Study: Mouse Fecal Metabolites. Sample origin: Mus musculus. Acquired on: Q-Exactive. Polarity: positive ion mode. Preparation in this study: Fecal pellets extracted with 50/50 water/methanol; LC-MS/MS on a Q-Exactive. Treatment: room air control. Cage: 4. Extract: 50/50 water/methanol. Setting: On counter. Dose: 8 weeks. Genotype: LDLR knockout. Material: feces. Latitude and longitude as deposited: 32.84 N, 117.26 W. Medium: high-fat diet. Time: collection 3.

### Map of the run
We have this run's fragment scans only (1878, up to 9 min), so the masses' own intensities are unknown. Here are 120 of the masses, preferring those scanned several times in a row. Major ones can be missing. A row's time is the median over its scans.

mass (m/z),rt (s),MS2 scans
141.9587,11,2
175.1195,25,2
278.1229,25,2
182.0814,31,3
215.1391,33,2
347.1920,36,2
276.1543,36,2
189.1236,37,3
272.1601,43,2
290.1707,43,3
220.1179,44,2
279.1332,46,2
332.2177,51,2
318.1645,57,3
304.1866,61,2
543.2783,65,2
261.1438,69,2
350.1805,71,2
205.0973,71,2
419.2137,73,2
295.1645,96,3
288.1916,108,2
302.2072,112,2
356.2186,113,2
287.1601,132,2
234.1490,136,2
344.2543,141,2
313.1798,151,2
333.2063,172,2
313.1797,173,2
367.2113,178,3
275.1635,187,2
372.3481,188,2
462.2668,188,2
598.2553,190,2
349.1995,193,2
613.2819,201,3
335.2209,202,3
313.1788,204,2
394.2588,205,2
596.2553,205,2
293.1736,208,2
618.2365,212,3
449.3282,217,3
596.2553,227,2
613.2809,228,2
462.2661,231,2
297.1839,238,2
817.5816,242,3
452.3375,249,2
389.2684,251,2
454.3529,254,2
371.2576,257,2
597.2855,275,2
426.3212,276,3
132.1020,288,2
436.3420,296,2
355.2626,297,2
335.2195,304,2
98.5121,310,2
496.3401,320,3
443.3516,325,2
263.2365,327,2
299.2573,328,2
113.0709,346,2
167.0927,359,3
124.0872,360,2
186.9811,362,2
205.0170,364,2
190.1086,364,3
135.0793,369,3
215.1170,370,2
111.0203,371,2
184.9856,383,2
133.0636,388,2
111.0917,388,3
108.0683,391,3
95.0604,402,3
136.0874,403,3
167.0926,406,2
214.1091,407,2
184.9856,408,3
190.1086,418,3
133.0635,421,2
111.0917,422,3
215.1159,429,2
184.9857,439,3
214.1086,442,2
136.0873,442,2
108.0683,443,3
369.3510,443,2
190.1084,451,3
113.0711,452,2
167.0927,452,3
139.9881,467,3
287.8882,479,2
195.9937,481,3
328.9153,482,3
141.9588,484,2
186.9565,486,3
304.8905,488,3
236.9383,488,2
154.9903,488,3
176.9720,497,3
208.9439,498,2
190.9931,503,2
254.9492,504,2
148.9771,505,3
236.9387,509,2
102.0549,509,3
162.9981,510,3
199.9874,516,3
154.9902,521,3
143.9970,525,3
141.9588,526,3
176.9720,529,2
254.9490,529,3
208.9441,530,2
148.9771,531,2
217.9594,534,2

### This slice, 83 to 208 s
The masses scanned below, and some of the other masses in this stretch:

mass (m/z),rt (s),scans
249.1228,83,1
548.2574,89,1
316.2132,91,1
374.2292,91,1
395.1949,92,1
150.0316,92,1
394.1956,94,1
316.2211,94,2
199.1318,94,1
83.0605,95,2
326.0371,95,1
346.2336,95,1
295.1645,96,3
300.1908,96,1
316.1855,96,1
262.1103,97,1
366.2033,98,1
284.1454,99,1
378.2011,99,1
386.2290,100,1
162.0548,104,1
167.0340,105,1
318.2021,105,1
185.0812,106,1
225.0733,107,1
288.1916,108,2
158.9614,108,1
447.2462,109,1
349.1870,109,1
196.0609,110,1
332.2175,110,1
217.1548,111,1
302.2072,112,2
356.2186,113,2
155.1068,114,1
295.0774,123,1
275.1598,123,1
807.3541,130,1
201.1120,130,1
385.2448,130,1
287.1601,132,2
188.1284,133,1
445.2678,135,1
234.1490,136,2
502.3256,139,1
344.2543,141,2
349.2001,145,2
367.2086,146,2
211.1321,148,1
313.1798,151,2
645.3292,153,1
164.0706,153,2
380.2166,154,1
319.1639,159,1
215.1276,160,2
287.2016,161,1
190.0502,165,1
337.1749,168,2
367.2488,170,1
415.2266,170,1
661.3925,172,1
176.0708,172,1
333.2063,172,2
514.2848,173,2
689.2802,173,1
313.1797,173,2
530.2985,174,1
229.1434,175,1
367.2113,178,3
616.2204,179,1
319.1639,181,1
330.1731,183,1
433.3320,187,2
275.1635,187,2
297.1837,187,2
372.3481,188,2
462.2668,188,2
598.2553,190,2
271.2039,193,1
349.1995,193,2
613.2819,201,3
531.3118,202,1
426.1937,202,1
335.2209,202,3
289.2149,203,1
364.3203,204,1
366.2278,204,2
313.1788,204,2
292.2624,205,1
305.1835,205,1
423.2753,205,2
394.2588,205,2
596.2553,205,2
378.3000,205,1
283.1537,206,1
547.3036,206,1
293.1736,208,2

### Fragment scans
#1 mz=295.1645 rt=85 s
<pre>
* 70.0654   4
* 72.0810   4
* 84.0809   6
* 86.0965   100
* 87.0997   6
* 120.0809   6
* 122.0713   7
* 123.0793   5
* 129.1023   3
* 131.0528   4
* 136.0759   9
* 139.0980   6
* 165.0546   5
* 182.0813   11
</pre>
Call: Ion C15H23N2O4+, likely [M+H]+ of C15H22N2O4; structure open. Class: Carboxylic acids and derivatives.
Assigned peaks: 182.0813: C9H12NO3+; 165.0546: C9H9O3+; 136.0759: C8H10NO+; 123.0793: C8H11O+; 120.0809: C8H10N+; 86.0965: C5H12N+; 84.0809: C5H10N+; 72.0810: C4H10N+; 70.0654: C4H8N+
Ranked candidates for C15H22N2O4 [M+H]+: Ile-Tyr, CCC(C)C(N)C(=O)NC(Cc1ccc(O)cc1)C(=O)O (27%); H-Leu-Tyr-OH, CC(C)CC(N)C(=O)NC(Cc1ccc(O)cc1)C(=O)O (11%); something else (62%)

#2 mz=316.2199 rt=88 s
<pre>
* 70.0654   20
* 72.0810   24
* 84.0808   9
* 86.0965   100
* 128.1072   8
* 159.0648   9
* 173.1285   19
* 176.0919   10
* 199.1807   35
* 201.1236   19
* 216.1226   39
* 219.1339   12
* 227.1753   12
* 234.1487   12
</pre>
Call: By mass alone: 86.0965 C5H12N+, 84.0808 C5H10N+, 72.0810 C4H10N+, 70.0654 C4H8N+. Commonly read as 86.0965 (leucine or isoleucine immonium), 70.0654 (proline immonium), though other structures fit.

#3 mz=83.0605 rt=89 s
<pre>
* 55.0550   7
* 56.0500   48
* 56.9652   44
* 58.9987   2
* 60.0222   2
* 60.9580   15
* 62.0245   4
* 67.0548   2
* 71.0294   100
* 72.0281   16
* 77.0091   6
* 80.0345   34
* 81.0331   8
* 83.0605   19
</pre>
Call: Ion formula probably C4H7N2+. The call may need more than this one scan. Much of the strong signal is not assigned to this ion.

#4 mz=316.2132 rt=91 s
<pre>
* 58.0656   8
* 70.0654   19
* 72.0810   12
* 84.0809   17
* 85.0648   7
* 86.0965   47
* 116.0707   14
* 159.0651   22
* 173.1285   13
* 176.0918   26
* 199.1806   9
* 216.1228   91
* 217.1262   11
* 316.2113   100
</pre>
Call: Tentatively COC(=O)CCC(=O)OCCN1C(C)(C)CC(O)CC1(C)C (C16H29NO5, [M+H]+).
Assigned peaks: 316.2113: C16H30NO5+ (precursor); 216.1228: C10H18NO4+; 176.0918: C7H14NO4+; 159.0651: C7H11O4+; 116.0707: C5H10NO2+; 86.0965: C5H12N+; 85.0648: C5H9O+; 84.0809: C5H10N+; 72.0810: C4H10N+; 70.0654: C4H8N+; 58.0656: C3H8N+
Ranked candidates for C16H29NO5 [M+H]+: COC(=O)CCC(=O)OCCN1C(C)(C)CC(O)CC1(C)C (54%); C=C(CC(=O)OC)OOCCN1C(C)(C)CC(O)CC1(C)C (4%); something else (42%)

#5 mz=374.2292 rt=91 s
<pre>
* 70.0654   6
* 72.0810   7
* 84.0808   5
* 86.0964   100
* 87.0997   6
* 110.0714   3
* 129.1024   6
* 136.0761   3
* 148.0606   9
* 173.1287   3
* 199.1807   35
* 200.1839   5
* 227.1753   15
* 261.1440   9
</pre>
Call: [M+H]+ of C17H31N3O6; a weak lead is Ile-Ile-Glu, CCC(C)C(N)C(=O)NC(C(=O)NC(CCC(=O)O)C(=O)O)C(C)CC or something close to it.
Assigned peaks: 261.1440: C11H21N2O5+; 227.1753: C12H23N2O2+; 199.1807: C11H23N2O+; 148.0606: C5H10NO4+; 129.1024: C6H13N2O+; 86.0964: C5H12N+; 84.0808: C5H10N+; 72.0810: C4H10N+; 70.0654: C4H8N+
Ranked candidates for C17H31N3O6 [M+H]+: Ile-Ile-Glu, CCC(C)C(N)C(=O)NC(C(=O)NC(CCC(=O)O)C(=O)O)C(C)CC (16%); Leu-Leu-Glu, CC(C)CC(N)C(=O)NC(CC(C)C)C(=O)NC(CCC(=O)O)C(=O)O (10%); Ile-Leu-Glu, CCC(C)C(N)C(=O)NC(CC(C)C)C(=O)NC(CCC(=O)O)C(=O)O (7%); Leu-Ile-Glu, CCC(C)C(NC(=O)C(N)CC(C)C)C(=O)NC(CCC(=O)O)C(=O)O (5%); something else (62%)

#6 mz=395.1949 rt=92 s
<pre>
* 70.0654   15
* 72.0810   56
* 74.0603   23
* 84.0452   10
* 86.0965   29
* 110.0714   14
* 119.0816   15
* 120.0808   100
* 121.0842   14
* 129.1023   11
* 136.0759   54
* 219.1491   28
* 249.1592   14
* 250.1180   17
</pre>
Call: Ion C18H27N4O6+, likely [M+H]+ of C18H26N4O6; structure open.
Assigned peaks: 250.1180: C12H16N3O3+; 249.1592: C14H21N2O2+; 219.1491: C13H19N2O+; 136.0759: C8H10NO+; 129.1023: C6H13N2O+; 120.0808: C8H10N+; 119.0816: C4H11N2O2+; 110.0714: C5H8N3+; 86.0965: C5H12N+; 84.0452: C4H6NO+; 74.0603: C3H8NO+; 72.0810: C4H10N+; 70.0654: C4H8N+

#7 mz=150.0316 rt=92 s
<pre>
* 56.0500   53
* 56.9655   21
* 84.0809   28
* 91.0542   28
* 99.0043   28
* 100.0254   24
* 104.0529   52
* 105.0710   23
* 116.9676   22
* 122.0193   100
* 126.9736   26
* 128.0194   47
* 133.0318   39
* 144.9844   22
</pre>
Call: By mass alone: 56.0500 C3H6N+.

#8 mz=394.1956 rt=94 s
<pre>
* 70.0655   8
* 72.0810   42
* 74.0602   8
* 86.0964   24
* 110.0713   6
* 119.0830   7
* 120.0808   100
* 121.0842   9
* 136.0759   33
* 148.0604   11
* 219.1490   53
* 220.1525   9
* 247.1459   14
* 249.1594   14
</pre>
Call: [M+H]+ of C19H27N3O6; a weak lead is Val-Phe-Glu, CC(C)C(N)C(=O)NC(Cc1ccccc1)C(=O)NC(CCC(=O)O)C(=O)O or something close to it.
Assigned peaks: 249.1594: C14H21N2O2+; 247.1459: C14H19N2O2+; 219.1490: C13H19N2O+; 148.0604: C5H10NO4+; 136.0759: C8H10NO+; 120.0808: C8H10N+; 110.0713: C5H8N3+; 86.0964: C5H12N+; 74.0602: C3H8NO+; 72.0810: C4H10N+; 70.0655: C4H8N+

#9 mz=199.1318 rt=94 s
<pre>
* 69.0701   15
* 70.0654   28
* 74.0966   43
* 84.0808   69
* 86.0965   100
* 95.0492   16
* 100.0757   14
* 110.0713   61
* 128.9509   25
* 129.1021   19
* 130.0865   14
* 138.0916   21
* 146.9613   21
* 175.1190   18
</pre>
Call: By mass alone: 74.0966 C4H12N+, 69.0701 C5H9+.

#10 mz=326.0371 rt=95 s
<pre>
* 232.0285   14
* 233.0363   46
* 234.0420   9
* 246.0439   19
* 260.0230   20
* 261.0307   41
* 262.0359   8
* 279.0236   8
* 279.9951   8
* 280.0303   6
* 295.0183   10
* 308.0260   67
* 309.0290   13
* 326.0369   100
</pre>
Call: Likely Urothion, CSc1c(C(O)CO)sc2nc3nc(N)[nH]c(=O)c3nc12 (C11H11N5O3S2, [M+H]+). Class: Pteridines and derivatives.
Assigned peaks: 326.0369: C11H12N5O3S2+ (precursor); 308.0260: C11H10N5O2S2+; 295.0183: C10H9N5O2S2+•; 280.0303: C10H10N5OS2+; 279.9951: C9H6N5O2S2+; 279.0236: C10H9N5OS2+•; 261.0307: C10H7N5O2S+•; 260.0230: C10H6N5O2S+; 246.0439: C10H8N5OS+; 232.0285: C9H6N5OS+
Ranked candidates for C11H11N5O3S2 [M+H]+: Urothion, CSc1c(C(O)CO)sc2nc3nc(N)[nH]c(=O)c3nc12 (77%); something else (23%)

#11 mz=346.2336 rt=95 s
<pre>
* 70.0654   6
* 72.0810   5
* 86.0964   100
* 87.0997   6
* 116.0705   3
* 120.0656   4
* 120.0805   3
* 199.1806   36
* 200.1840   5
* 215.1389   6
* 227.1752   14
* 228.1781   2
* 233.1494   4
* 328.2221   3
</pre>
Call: [M+H]+ of C16H31N3O5; a weak lead is Leu-Leu-Thr, CC(C)CC(N)C(=O)NC(CC(C)C)C(=O)NC(C(=O)O)C(C)O or something close to it. Class: Polypeptides.
Assigned peaks: 233.1494: C10H21N2O4+; 227.1752: C12H23N2O2+; 215.1389: C10H19N2O3+; 199.1806: C11H23N2O+; 86.0964: C5H12N+; 72.0810: C4H10N+; 70.0654: C4H8N+

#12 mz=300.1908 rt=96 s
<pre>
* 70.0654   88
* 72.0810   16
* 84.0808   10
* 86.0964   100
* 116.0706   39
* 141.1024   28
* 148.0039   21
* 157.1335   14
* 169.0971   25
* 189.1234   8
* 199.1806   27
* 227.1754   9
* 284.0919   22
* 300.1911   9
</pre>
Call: [M+H]+ of C14H25N3O4; a weak lead is Ala-Pro-Ile, CCC(C)C(NC(=O)C1CCCN1C(=O)C(C)N)C(=O)O or something close to it. Class: Carboxylic acids and derivatives.
Assigned peaks: 300.1911: C14H26N3O4+ (precursor); 227.1754: C12H23N2O2+; 199.1806: C11H23N2O+; 189.1234: C8H17N2O3+; 169.0971: C8H13N2O2+; 157.1335: C8H17N2O+; 141.1024: C7H13N2O+; 116.0706: C5H10NO2+; 86.0964: C5H12N+; 84.0808: C5H10N+; 72.0810: C4H10N+; 70.0654: C4H8N+
Ranked candidates for C14H25N3O4 [M+H]+: Ala-Pro-Ile, CCC(C)C(NC(=O)C1CCCN1C(=O)C(C)N)C(=O)O (10%); Ala-Pro-Leu, CC(C)CC(NC(=O)C1CCCN1C(=O)C(C)N)C(=O)O (5%); something else (85%)

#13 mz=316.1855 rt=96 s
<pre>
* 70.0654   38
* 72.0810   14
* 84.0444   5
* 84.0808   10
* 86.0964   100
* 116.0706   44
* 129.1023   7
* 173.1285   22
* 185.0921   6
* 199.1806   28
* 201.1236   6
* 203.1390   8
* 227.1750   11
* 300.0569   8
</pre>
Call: Ion C14H26N3O5+, likely [M+H]+ of C14H25N3O5; structure open. Class: Carboxylic acids and derivatives.
Assigned peaks: 227.1750: C12H23N2O2+; 203.1390: C9H19N2O3+; 201.1236: C9H17N2O3+; 199.1806: C11H23N2O+; 185.0921: C8H13N2O3+; 173.1285: C8H17N2O2+; 129.1023: C6H13N2O+; 116.0706: C5H10NO2+; 86.0964: C5H12N+; 84.0808: C5H10N+; 84.0444: C4H6NO+; 72.0810: C4H10N+; 70.0654: C4H8N+
Ranked candidates for C14H25N3O5 [M+H]+: Ser-Ile-Pro, CCC(C)C(NC(=O)C(N)CO)C(=O)N1CCCC1C(=O)O (17%); Ser-Leu-Pro, CC(C)CC(NC(=O)C(N)CO)C(=O)N1CCCC1C(=O)O (5%); Ile-Ser-Pro, CCC(C)C(N)C(=O)NC(CO)C(=O)N1CCCC1C(=O)O (5%); something else (73%)

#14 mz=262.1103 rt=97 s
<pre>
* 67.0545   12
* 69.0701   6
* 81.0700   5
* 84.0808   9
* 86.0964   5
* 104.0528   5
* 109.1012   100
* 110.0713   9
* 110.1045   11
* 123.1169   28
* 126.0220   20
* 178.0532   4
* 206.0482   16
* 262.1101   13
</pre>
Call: Ion formula probably C11H20NO4S+.
Assigned peaks: 262.1101: C11H20NO4S+ (precursor); 206.0482: C7H12NO4S+; 178.0532: C6H12NO3S+; 126.0220: C2H8NO3S+; 123.1169: C9H15+; 109.1012: C8H13+; 104.0528: C4H10NS+; 86.0964: C5H12N+; 84.0808: C5H10N+; 81.0700: C6H9+; 69.0701: C5H9+; 67.0545: C5H7+

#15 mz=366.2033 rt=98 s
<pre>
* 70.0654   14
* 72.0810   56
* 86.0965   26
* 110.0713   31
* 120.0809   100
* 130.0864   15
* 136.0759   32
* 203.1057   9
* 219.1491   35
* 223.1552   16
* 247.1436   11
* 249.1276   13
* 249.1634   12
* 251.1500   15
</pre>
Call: [M+H]+ of C18H27N3O5; a weak lead is Val-Phe-Thr, CC(C)C(N)C(=O)NC(Cc1ccccc1)C(=O)NC(C(=O)O)C(C)O or something close to it. Class: Polypeptides.
Assigned peaks: 251.1500: C14H21NO3+•; 249.1276: C16H15N3+•; 247.1436: C14H19N2O2+; 223.1552: C10H23O5+; 219.1491: C13H19N2O+; 203.1057: C13H15O2+; 136.0759: C8H10NO+; 130.0864: C6H12NO2+; 120.0809: C8H10N+; 110.0713: C5H8N3+; 86.0965: C5H12N+; 72.0810: C4H10N+; 70.0654: C4H8N+

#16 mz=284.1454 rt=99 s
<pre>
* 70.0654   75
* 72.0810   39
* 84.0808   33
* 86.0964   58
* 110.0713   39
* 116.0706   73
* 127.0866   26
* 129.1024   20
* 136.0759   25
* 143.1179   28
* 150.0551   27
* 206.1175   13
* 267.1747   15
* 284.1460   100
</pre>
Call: Ion formula probably C12H23NNaO5+. Another ion of the same compound would help confirm this.
Assigned peaks: 284.1460: C12H23NNaO5+ (precursor); 206.1175: C12H16NO2+; 150.0551: C8H8NO2+; 136.0759: C8H10NO+; 116.0706: C5H10NO2+; 86.0964: C5H12N+; 84.0808: C5H10N+; 72.0810: C4H10N+; 70.0654: C4H8N+

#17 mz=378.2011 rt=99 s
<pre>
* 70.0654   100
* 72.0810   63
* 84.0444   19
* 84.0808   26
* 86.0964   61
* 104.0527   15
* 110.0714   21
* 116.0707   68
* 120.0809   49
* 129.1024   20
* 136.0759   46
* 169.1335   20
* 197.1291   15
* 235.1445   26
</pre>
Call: Ion C19H28N3O5+, likely [M+H]+ of C19H27N3O5; structure open. Class: Carboxylic acids and derivatives. This scan alone may not settle the call.
Assigned peaks: 235.1445: C13H19N2O2+; 197.1291: C10H17N2O2+; 169.1335: C9H17N2O+; 136.0759: C8H10NO+; 129.1024: C6H13N2O+; 120.0809: C8H10N+; 116.0707: C5H10NO2+; 110.0714: C5H8N3+; 86.0964: C5H12N+; 84.0808: C5H10N+; 84.0444: C4H6NO+; 72.0810: C4H10N+; 70.0654: C4H8N+
Ranked candidates for C19H27N3O5 [M+H]+: Val-Tyr-Pro, CC(C)C(N)C(=O)NC(Cc1ccc(O)cc1)C(=O)N1CCCC1C(=O)O (25%); Tyr-Val-Pro, CC(C)C(NC(=O)C(N)Cc1ccc(O)cc1)C(=O)N1CCCC1C(=O)O (18%); something else (57%)

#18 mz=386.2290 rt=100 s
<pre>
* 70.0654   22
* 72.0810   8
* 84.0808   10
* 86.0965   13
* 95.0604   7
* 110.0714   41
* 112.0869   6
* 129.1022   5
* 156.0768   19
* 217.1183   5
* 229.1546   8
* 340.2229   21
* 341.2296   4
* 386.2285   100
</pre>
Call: Ion formula probably C18H32N3O6+.
Assigned peaks: 386.2285: C18H32N3O6+ (precursor); 341.2296: C17H31N3O4+•; 340.2229: C17H30N3O4+; 229.1546: C11H21N2O3+; 217.1183: C9H17N2O4+; 156.0768: C6H10N3O2+; 129.1022: C6H13N2O+; 112.0869: C5H10N3+; 110.0714: C5H8N3+; 95.0604: C5H7N2+; 86.0965: C5H12N+; 84.0808: C5H10N+; 72.0810: C4H10N+; 70.0654: C4H8N+

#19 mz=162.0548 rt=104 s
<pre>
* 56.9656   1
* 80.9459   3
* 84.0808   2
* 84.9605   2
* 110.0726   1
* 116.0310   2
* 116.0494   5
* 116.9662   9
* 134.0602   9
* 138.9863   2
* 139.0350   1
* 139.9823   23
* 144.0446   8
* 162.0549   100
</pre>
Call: Ion C9H8NO2+, likely [M+H]+ of C9H7NO2; structure open.

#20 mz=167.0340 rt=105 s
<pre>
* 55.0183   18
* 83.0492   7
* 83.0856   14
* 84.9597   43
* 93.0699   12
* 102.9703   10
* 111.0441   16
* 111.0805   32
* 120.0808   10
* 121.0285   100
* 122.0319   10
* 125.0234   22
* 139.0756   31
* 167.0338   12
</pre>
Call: Ion C8H7O4+, likely [M+H]+ of C8H6O4; structure open.
Assigned peaks: 167.0338: C8H7O4+ (precursor); 125.0234: C6H5O3+; 121.0285: C7H5O2+; 111.0441: C6H7O2+; 83.0492: C5H7O+; 55.0183: C3H3O+

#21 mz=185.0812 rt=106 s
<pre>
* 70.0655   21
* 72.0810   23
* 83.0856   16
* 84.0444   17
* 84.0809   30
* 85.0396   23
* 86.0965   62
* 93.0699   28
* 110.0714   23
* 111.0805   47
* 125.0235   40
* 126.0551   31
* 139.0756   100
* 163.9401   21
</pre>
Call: Neutral losses: CH2O2 to 139.0756, C2H2O3 to 111.0805. By mass alone: 93.0699 C7H9+, 83.0856 C6H11+.

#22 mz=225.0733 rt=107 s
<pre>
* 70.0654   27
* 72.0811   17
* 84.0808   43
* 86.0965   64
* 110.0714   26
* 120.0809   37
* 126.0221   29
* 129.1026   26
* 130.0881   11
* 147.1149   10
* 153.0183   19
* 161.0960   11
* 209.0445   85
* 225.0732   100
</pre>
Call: By mass alone: 120.0809 C8H10N+, 72.0811 C4H10N+, 70.0654 C4H8N+. Commonly read as 120.0809 (phenylalanine immonium), 70.0654 (proline immonium), though other structures fit.

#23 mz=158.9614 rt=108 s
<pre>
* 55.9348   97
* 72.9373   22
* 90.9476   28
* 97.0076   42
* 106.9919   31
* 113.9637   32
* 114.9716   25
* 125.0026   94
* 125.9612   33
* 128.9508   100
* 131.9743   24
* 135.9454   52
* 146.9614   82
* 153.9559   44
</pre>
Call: Likely salt cluster ion.

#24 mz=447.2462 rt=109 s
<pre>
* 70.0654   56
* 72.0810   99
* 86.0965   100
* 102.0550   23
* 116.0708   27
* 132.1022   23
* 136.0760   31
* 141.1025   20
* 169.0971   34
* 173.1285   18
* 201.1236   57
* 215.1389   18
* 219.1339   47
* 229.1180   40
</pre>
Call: Ion formula probably C19H35N4O8+. This scan alone may not settle the call.
Assigned peaks: 229.1180: C10H17N2O4+; 219.1339: C9H19N2O4+; 215.1389: C10H19N2O3+; 201.1236: C9H17N2O3+; 173.1285: C8H17N2O2+; 169.0971: C8H13N2O2+; 141.1025: C7H13N2O+; 136.0760: C8H10NO+; 132.1022: C6H14NO2+; 116.0708: C5H10NO2+; 102.0550: C4H8NO2+; 86.0965: C5H12N+; 72.0810: C4H10N+; 70.0654: C4H8N+

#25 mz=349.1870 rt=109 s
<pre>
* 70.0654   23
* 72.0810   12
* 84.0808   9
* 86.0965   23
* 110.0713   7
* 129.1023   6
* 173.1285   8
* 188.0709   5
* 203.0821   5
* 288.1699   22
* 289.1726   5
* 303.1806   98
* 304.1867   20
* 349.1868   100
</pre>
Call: Ion formula probably C17H25N4O4+. Another ion of the same compound would help confirm this.
Assigned peaks: 349.1868: C17H25N4O4+ (precursor); 303.1806: C16H23N4O2+; 288.1699: C16H22N3O2+; 203.0821: C11H11N2O2+; 188.0709: C11H10NO2+; 173.1285: C8H17N2O2+; 129.1023: C6H13N2O+; 110.0713: C5H8N3+; 86.0965: C5H12N+; 84.0808: C5H10N+; 72.0810: C4H10N+; 70.0654: C4H8N+

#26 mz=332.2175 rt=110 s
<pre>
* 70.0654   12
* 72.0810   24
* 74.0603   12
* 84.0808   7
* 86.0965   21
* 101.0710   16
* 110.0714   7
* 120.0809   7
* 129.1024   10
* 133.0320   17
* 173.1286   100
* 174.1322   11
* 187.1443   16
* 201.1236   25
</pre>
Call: Ion C15H30N3O5+, likely [M+H]+ of C15H29N3O5; structure open.
Assigned peaks: 201.1236: C9H17N2O3+; 187.1443: C9H19N2O2+; 173.1286: C8H17N2O2+; 129.1024: C6H13N2O+; 120.0809: C8H10N+; 110.0714: C5H8N3+; 101.0710: C4H9N2O+; 86.0965: C5H12N+; 84.0808: C5H10N+; 74.0603: C3H8NO+; 72.0810: C4H10N+; 70.0654: C4H8N+
Ranked candidates for C15H29N3O5 [M+H]+: Thr-Val-Leu, CC(C)CC(NC(=O)C(NC(=O)C(N)C(C)O)C(C)C)C(=O)O (20%); Thr-Val-Ile, CCC(C)C(NC(=O)C(NC(=O)C(N)C(C)O)C(C)C)C(=O)O (14%); something else (66%)

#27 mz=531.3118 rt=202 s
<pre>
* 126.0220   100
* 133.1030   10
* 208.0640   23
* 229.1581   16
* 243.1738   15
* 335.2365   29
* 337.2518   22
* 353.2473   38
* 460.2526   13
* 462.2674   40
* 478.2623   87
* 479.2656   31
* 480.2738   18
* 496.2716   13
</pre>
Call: Ion formula probably C26H47N2O7S+. Class: Steroids and steroid derivatives.
Assigned peaks: 496.2716: C26H42NO6S+; 478.2623: C26H40NO5S+; 460.2526: C26H38NO4S+; 243.1738: C17H23O+; 229.1581: C16H21O+; 208.0640: C7H14NO4S+; 126.0220: C2H8NO3S+
Ranked candidates for C26H43NO7S [M+NH4]+: CC(CCC(=O)NCCS(=O)(=O)O)C1CCC2C3C(=O)C(O)C4CC(O)CCC4(C)C3CCC12C (in silico) (14%); something else (86%)

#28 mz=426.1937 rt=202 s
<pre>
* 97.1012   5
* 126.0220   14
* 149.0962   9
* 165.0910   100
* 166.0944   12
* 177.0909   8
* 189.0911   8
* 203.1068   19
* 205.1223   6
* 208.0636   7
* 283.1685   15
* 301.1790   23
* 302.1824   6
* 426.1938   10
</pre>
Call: Ion C21H32NO6S+, likely [M+H]+ of C21H31NO6S; structure open.
Assigned peaks: 426.1938: C21H32NO6S+ (precursor); 301.1790: C19H25O3+; 283.1685: C19H23O2+; 208.0636: C7H14NO4S+; 205.1223: C13H17O2+; 203.1068: C13H15O2+; 189.0911: C12H13O2+; 177.0909: C11H13O2+; 165.0910: C10H13O2+; 149.0962: C10H13O+; 126.0220: C2H8NO3S+; 97.1012: C7H13+

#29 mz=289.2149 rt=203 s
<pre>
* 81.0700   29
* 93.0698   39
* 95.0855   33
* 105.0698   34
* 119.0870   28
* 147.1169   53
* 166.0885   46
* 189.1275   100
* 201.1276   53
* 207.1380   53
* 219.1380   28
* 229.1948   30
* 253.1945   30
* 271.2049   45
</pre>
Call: Ion formula probably C19H29O2+. This scan alone may not settle the call.
Assigned peaks: 271.2049: C19H27O+; 253.1945: C19H25+; 229.1948: C17H25+; 219.1380: C14H19O2+; 207.1380: C13H19O2+; 201.1276: C14H17O+; 189.1275: C13H17O+; 147.1169: C11H15+; 105.0698: C8H9+; 95.0855: C7H11+; 93.0698: C7H9+; 81.0700: C6H9+

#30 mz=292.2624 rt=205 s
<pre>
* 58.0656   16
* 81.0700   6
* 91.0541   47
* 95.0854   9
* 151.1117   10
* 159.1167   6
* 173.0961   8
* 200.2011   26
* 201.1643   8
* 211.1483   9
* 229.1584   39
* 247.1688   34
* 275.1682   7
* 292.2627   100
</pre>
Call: Ion C19H34NO+, likely [M]+ of C19H34NO; structure open.
Assigned peaks: 292.2627: C19H34NO+ (precursor); 200.2011: C12H26NO+; 159.1167: C12H15+; 151.1117: C10H15O+; 95.0854: C7H11+; 91.0541: C7H7+; 81.0700: C6H9+; 58.0656: C3H8N+
Ranked candidates for C19H34NO [M]+: C[N+](C)(CCCCCCCCCCO)Cc1ccccc1 (in silico) (17%); something else (83%)

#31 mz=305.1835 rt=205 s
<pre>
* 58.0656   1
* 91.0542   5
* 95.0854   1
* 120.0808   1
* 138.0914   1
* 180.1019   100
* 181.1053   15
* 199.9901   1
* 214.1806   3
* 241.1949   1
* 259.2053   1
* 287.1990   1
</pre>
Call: By mass alone: 91.0542 C7H7+. Ranked ion formulas (unconfirmed): C17H25N2O3+, score 0.10.

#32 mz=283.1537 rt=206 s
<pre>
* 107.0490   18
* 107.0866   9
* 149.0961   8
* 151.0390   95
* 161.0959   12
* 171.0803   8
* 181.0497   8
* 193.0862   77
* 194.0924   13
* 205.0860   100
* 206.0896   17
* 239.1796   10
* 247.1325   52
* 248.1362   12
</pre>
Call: Ion C15H23O5+, likely [M+H]+ of C15H22O5; structure open.
Assigned peaks: 247.1325: C15H19O3+; 205.0860: C12H13O3+; 193.0862: C11H13O3+; 181.0497: C9H9O4+; 171.0803: C12H11O+; 161.0959: C11H13O+; 151.0390: C8H7O3+; 149.0961: C10H13O+; 107.0866: C8H11+; 107.0490: C7H7O+

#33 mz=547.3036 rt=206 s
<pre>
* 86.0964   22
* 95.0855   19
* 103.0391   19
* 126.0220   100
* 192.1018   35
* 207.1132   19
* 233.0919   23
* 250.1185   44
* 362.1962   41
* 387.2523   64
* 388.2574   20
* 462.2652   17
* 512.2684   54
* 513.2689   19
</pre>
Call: Ion formula probably C26H47N2O8S+.
Assigned peaks: 512.2684: C26H42NO7S+; 387.2523: C24H35O4+; 250.1185: C14H18O4+•; 233.0919: C12H13N2O3+; 207.1132: C11H15N2O2+; 192.1018: C11H14NO2+; 126.0220: C2H8NO3S+; 103.0391: C4H7O3+; 95.0855: C7H11+; 86.0964: C5H12N+

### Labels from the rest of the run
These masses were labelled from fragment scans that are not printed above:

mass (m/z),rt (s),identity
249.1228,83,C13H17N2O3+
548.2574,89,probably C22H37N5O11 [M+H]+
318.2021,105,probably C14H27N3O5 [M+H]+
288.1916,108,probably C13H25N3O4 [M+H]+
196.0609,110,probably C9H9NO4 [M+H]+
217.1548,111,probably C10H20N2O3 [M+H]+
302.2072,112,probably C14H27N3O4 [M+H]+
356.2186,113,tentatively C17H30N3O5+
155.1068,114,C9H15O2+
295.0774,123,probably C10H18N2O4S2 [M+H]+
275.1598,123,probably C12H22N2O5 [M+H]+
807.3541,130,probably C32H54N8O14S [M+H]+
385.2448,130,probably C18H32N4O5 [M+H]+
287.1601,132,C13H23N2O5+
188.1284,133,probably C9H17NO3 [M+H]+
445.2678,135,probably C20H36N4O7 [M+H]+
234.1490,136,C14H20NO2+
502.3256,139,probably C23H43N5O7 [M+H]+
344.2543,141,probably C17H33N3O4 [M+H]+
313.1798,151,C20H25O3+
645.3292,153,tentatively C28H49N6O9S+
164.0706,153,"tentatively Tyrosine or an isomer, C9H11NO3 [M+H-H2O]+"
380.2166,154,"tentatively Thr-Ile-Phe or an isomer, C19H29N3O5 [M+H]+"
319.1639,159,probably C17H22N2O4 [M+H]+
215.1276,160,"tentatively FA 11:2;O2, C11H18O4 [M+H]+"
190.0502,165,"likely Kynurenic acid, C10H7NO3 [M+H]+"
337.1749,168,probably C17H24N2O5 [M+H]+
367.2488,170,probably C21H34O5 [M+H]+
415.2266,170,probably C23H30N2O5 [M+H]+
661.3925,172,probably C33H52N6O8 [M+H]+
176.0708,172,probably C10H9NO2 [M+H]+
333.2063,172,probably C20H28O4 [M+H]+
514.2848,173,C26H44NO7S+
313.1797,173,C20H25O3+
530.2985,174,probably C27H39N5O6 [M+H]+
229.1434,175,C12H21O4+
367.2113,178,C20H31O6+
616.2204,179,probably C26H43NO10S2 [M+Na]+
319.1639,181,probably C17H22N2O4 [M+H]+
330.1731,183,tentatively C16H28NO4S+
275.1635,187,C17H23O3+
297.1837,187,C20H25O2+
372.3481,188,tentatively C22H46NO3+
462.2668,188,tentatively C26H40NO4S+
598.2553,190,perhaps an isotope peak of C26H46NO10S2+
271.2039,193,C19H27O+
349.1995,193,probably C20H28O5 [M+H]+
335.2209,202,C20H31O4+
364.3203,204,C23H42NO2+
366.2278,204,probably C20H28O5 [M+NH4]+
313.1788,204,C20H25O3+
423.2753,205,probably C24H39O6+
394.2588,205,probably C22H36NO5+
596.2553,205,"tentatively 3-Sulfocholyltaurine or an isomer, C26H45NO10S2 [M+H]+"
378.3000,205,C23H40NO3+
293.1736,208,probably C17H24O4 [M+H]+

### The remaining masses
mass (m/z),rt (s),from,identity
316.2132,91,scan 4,"tentatively COC(=O)CCC(=O)OCCN1C(C)(C)CC(O)CC1(C)C, C16H29NO5 [M+H]+, usually a lab contaminant"
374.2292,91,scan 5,"tentatively Ile-Ile-Glu or an isomer, C17H31N3O6 [M+H]+"
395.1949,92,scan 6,probably C18H26N4O6 [M+H]+
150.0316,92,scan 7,no label
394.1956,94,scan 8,"tentatively Val-Phe-Glu or an isomer, C19H27N3O6 [M+H]+"
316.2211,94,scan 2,no label
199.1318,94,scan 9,no label
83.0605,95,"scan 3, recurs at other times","tentatively C4H7N2+ (the spectrum may be mixed) (perhaps background, or a peak's tail)"
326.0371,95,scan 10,"likely Urothion, C11H11N5O3S2 [M+H]+"
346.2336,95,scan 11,"tentatively Leu-Leu-Thr or an isomer, C16H31N3O5 [M+H]+"
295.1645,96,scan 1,probably C15H22N2O4 [M+H]+
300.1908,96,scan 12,"tentatively Ala-Pro-Ile or an isomer, C14H25N3O4 [M+H]+"
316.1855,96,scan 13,probably C14H25N3O5 [M+H]+
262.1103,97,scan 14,tentatively C11H20NO4S+
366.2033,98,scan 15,"tentatively Val-Phe-Thr or an isomer, C18H27N3O5 [M+H]+"
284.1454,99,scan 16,tentatively C12H23NNaO5+
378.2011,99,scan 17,probably C19H27N3O5 [M+H]+
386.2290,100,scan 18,tentatively C18H32N3O6+
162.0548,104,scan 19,probably C9H7NO2 [M+H]+
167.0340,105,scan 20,probably C8H6O4 [M+H]+
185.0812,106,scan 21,no label
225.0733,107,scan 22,no label
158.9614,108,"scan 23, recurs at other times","probably a salt cluster ion (perhaps background, or a peak's tail)"
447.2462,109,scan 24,tentatively C19H35N4O8+
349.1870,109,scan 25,tentatively C17H25N4O4+
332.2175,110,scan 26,probably C15H29N3O5 [M+H]+
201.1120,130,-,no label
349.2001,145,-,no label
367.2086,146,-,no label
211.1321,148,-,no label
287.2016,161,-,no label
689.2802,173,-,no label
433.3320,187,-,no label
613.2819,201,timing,probably [M+NH4]+ of the molecule that gives 596.2553 (tentatively 3-Sulfocholyltaurine or an isomer)
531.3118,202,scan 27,tentatively C26H47N2O7S+
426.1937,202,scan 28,probably C21H31NO6S [M+H]+
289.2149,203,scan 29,tentatively C19H29O2+
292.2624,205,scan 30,probably C19H34NO [M]+
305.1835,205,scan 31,no label
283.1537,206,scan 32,probably C15H22O5 [M+H]+
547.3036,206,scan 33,tentatively C26H47N2O8S+

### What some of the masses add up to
- At 205 s, 2 masses probably come from one molecule, tentatively 3-Sulfocholyltaurine or an isomer (C26H45NO10S2): 596.2553 [M+H]+ and 613.2819 [M+NH4]+.